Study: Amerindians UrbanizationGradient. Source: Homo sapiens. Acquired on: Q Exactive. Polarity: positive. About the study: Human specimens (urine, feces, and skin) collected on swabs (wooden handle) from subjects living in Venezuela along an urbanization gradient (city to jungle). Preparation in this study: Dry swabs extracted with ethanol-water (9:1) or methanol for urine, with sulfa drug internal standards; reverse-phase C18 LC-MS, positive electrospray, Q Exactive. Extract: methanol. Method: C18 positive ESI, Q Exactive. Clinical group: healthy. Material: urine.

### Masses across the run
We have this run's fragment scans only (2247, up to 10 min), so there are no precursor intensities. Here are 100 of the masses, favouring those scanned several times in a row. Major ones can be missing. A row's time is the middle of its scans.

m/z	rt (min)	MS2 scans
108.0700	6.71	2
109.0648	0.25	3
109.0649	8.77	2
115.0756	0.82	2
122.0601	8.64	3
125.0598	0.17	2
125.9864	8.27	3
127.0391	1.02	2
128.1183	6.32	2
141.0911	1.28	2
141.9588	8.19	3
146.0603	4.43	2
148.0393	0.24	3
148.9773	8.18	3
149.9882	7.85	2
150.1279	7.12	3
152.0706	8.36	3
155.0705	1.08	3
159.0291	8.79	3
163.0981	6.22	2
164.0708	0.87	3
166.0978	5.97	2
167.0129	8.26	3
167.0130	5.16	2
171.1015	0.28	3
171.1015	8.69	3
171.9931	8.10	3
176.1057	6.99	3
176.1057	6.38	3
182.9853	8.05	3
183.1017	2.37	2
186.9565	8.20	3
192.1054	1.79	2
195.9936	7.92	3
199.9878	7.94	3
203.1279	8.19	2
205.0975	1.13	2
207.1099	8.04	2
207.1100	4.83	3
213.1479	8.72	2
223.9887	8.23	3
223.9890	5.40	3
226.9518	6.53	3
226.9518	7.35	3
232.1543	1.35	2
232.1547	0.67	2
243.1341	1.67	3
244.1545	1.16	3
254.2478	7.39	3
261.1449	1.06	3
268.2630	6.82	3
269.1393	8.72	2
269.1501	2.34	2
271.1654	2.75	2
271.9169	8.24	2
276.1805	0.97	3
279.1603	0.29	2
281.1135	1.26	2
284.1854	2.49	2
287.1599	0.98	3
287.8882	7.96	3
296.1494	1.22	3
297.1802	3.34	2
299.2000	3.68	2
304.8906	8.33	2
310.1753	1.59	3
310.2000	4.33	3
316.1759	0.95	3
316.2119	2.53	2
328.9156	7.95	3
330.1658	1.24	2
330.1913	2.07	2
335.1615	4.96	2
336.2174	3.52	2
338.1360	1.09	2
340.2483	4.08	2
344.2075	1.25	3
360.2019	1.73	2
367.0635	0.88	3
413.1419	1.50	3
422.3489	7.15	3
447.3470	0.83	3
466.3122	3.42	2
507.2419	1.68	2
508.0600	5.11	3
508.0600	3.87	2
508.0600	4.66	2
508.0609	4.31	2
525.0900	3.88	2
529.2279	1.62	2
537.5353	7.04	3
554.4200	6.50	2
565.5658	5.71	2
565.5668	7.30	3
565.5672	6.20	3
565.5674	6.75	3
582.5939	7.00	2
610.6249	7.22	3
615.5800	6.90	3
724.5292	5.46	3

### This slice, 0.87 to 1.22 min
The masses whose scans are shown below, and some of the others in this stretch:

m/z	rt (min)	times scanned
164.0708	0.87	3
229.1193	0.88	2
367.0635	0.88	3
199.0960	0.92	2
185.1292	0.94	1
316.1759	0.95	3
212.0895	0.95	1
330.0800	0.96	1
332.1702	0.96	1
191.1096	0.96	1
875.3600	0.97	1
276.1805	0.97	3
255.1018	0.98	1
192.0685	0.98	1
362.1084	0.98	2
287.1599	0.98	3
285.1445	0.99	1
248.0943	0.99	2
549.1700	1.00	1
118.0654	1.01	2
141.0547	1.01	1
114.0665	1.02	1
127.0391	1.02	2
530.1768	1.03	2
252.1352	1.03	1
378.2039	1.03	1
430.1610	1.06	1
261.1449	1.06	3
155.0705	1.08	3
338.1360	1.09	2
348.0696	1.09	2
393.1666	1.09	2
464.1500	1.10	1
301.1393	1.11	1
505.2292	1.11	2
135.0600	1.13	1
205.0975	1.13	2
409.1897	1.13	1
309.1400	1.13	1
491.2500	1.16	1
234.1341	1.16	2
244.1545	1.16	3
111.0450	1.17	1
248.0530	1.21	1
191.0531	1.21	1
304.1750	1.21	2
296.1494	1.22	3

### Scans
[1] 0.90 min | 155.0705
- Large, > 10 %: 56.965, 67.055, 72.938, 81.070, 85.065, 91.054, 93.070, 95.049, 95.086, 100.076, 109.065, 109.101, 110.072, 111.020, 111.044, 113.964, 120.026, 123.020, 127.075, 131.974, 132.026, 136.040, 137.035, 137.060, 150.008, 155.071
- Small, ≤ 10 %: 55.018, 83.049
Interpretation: Losses from the precursor: H2O to 137.060, CH2O2 to 109.065, C2H4O2 to 95.049, C2H2O3 to 81.070. Ion formula C8H11O3+; adduct and structure open. May be an in-source fragment. Much of the strong signal is not assigned to this ion.

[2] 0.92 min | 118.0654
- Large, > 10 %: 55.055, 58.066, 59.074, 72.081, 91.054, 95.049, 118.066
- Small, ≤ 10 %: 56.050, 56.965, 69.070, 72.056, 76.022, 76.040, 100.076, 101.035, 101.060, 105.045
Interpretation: Losses from the precursor: HCN to 91.054. Best ion formula, uncertain: C8H8N+.

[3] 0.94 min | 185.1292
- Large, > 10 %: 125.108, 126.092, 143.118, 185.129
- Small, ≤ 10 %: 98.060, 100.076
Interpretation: Losses from the precursor: C2H2O to 143.118, C2H4O2 to 125.108. Fragment formulas: 143.118 C7H15N2O+, 126.092 C7H12NO+, 125.108 C7H13N2+. C9H17N2O2+; most likely C9H16N2O2 as [M+H]+. No structure assigned.
Possible structures for C9H16N2O2 [M+H]+ (probability):
N-[3-(2-oxopyrrolidin-1-yl)propyl]acetamide, CC(=O)NCCCN1CCCC1=O: 0.26
none of these: 0.74

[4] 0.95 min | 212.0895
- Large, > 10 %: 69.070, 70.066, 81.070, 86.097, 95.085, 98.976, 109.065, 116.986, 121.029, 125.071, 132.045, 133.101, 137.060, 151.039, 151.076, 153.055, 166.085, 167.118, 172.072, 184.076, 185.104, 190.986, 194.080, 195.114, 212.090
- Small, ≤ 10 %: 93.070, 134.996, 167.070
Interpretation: Losses from the precursor: H2O to 194.080, CH2O2 to 166.085. By mass alone: 86.097 C5H12N+, 81.070 C6H9+, 70.066 C4H8N+, 69.070 C5H9+. No formula scored well. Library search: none.

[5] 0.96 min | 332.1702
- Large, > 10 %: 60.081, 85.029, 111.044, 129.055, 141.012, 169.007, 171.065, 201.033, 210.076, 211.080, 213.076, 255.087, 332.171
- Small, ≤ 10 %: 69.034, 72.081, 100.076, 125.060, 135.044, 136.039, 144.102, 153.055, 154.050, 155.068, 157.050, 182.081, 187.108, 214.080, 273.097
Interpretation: Best ion formula, uncertain: C15H26NO7+.

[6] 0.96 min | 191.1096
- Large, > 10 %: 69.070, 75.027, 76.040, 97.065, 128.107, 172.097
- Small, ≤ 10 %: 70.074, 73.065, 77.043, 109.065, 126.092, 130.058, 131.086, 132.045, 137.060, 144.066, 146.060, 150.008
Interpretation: Best ion formula, uncertain: C12H15O2+. Much of the strong signal is not assigned to this ion.

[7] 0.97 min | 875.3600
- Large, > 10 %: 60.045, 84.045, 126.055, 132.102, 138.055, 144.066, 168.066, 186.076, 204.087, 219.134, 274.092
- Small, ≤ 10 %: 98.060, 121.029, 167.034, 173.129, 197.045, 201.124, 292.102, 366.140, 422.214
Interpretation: Peaks explained: 204.087 C8H14NO5+, 126.055 C6H8NO2+. Best ion formula, uncertain: C34H59N4O22+.

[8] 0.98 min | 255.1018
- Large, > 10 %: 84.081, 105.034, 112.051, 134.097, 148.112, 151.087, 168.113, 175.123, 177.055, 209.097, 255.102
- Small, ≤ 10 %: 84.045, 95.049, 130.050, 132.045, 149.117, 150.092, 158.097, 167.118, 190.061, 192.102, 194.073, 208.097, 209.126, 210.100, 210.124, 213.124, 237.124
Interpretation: Losses from the precursor: CH2O2 to 209.097, C6H6 to 177.055. By mass alone: 151.087 C8H11N2O+, 148.112 C10H14N+, 134.097 C9H12N+, 112.051 C4H6N3O+, 84.081 C5H10N+. No formula scored well. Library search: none.

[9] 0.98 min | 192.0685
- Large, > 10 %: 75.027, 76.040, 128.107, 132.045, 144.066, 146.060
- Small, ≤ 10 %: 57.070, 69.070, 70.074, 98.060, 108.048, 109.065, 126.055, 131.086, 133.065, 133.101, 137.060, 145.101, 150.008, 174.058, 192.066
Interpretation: Losses from the precursor: CH4S to 144.066. [M+H]+ of C7H13NO3S; best candidate, uncertain: N-acetyl-dl-methionine, CSCCC(NC(C)=O)C(=O)O. This scan alone may not settle the call.
Possible structures for C7H13NO3S [M+H]+ (probability):
N-acetyl-dl-methionine, CSCCC(NC(C)=O)C(=O)O: 0.62
none of these: 0.38

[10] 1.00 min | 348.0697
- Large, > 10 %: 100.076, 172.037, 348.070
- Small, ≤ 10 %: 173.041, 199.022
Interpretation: Losses from the precursor: C6H8O6 to 172.037. C14H15NNaO8+; most likely C14H15NO8 as [M+Na]+. No structure assigned.
Possible structures for C14H15NO8 [M+Na]+ (probability):
Dihyroxy-1H-indole glucuronide I, O=C(O)C1OC(Oc2cc3[nH]ccc3cc2O)C(O)C(O)C1O: 0.08
O=C1Nc2ccccc2C1OC1OC(C(=O)O)C(O)C(O)C1O (in silico): 0.05
none of these: 0.87

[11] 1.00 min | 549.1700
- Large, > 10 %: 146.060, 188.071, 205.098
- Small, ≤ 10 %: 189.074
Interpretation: Candidate ion formulas, none certain: C29H29N2O7S+, score 0.26. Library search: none.

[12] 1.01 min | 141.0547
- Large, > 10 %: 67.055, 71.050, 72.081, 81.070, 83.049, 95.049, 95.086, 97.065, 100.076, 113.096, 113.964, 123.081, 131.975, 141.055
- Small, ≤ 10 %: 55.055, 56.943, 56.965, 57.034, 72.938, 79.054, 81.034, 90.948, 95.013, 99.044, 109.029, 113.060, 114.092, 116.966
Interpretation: Losses from the precursor: CO2 to 97.065, CH2O2 to 95.049, C2H2O3 to 67.055. C7H9O3+; most likely C7H8O3 as [M+H]+. No structure assigned.

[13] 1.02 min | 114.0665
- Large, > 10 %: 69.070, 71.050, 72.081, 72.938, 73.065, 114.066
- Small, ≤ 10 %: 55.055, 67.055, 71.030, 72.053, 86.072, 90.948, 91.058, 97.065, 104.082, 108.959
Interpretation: Losses from the precursor: CO to 86.072. Best ion formula, uncertain: C4H8N3O+. This scan alone may not settle the call.

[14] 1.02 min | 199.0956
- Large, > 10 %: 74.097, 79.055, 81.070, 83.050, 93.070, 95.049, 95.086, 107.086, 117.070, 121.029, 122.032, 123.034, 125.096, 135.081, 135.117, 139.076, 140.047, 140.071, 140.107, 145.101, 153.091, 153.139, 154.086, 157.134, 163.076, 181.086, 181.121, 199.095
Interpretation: Losses from the precursor: H2O to 181.086, C2H4O2 to 139.076, CH2O2 + H2O to 135.081, C2H2O3 to 125.096. Fragments: 135.081 C9H11O+, 121.029 C7H5O2+, 93.070 C7H9+. Best ion formula, uncertain: C10H15O4+.

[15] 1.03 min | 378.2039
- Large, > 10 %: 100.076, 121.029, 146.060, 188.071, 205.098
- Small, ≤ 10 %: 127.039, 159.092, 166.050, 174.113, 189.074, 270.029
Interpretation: By mass alone: 174.113 C8H16NO3+, 127.039 C6H7O3+, 100.076 C5H10NO+. No formula scored well. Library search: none.

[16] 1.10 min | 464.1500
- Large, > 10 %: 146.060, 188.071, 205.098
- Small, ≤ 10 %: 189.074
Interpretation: Candidate ion formulas, none certain: C21H26N3O7S+, score 0.27. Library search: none.

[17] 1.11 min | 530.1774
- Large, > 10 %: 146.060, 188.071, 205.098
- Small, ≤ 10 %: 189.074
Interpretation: Candidate ion formulas, none certain: C25H28N3O10+, score 0.09. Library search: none.

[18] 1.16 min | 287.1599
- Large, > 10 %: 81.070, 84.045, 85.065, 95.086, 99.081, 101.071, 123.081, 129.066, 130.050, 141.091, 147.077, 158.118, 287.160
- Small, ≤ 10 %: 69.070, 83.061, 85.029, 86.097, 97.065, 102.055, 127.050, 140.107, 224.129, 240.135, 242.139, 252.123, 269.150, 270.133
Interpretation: Losses from the precursor: C5H7NO3 to 158.118. C13H23N2O5+; most likely C13H22N2O5 as [M+H]+. No structure assigned. Likely class: Carboxylic acids and derivatives.

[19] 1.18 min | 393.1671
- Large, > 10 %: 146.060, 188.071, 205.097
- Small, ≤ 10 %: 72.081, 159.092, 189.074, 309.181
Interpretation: Candidate ion formulas, none certain: C19H25N2O7+, score 0.16. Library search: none.

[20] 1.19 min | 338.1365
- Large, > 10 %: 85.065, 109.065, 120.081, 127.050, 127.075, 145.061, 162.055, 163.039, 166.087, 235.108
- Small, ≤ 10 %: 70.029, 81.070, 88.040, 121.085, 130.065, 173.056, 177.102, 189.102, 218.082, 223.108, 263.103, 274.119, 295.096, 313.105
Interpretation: By mass alone: 145.061 C5H9N2O3+, 127.075 C7H11O2+, 127.050 C5H7N2O2+, 120.081 C8H10N+, 85.065 C5H9O+. No formula scored well. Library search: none.

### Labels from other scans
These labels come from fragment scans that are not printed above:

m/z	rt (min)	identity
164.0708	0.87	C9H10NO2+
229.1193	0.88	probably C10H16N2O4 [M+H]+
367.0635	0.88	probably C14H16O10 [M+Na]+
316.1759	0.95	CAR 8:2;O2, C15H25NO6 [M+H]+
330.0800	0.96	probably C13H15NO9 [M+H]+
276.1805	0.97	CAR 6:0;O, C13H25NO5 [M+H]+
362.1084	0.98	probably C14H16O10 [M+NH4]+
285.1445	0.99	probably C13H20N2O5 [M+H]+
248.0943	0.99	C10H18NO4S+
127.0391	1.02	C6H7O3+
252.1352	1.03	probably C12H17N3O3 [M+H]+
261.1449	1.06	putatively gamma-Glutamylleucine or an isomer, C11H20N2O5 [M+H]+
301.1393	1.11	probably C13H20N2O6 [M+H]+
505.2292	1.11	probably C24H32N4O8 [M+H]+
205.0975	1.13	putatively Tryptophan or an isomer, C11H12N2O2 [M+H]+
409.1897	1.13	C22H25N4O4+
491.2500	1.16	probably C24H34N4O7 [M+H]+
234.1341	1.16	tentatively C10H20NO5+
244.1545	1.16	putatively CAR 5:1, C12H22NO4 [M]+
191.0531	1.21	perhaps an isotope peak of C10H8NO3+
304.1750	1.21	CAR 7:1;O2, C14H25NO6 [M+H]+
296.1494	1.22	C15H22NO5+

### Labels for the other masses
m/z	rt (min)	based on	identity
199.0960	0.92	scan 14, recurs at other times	tentatively C10H15O4+ (perhaps background, or a peak's tail)
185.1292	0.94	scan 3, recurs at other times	probably C9H16N2O2 [M+H]+ (perhaps background, or a peak's tail)
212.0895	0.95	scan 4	unassigned
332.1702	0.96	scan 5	tentatively C15H26NO7+
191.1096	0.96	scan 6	tentatively C12H15O2+ (the spectrum may be mixed)
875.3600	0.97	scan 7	tentatively C34H59N4O22+
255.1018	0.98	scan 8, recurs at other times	unassigned (perhaps background, or a peak's tail)
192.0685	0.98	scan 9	tentatively N-acetyl-dl-methionine, C7H13NO3S [M+H]+
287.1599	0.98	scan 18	probably C13H22N2O5 [M+H]+
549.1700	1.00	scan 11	unassigned
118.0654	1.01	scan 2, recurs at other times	tentatively C8H8N+ (perhaps background, or a peak's tail)
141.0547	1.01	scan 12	probably C7H8O3 [M+H]+
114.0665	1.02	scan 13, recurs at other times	tentatively C4H8N3O+ (perhaps background, or a peak's tail)
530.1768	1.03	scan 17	unassigned
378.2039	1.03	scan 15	unassigned
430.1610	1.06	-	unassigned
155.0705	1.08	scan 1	probably C8H11O3+ (the spectrum may be mixed)
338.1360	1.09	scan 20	unassigned
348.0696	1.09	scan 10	probably C14H15NO8 [M+Na]+
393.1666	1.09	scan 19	unassigned
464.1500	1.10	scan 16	unassigned
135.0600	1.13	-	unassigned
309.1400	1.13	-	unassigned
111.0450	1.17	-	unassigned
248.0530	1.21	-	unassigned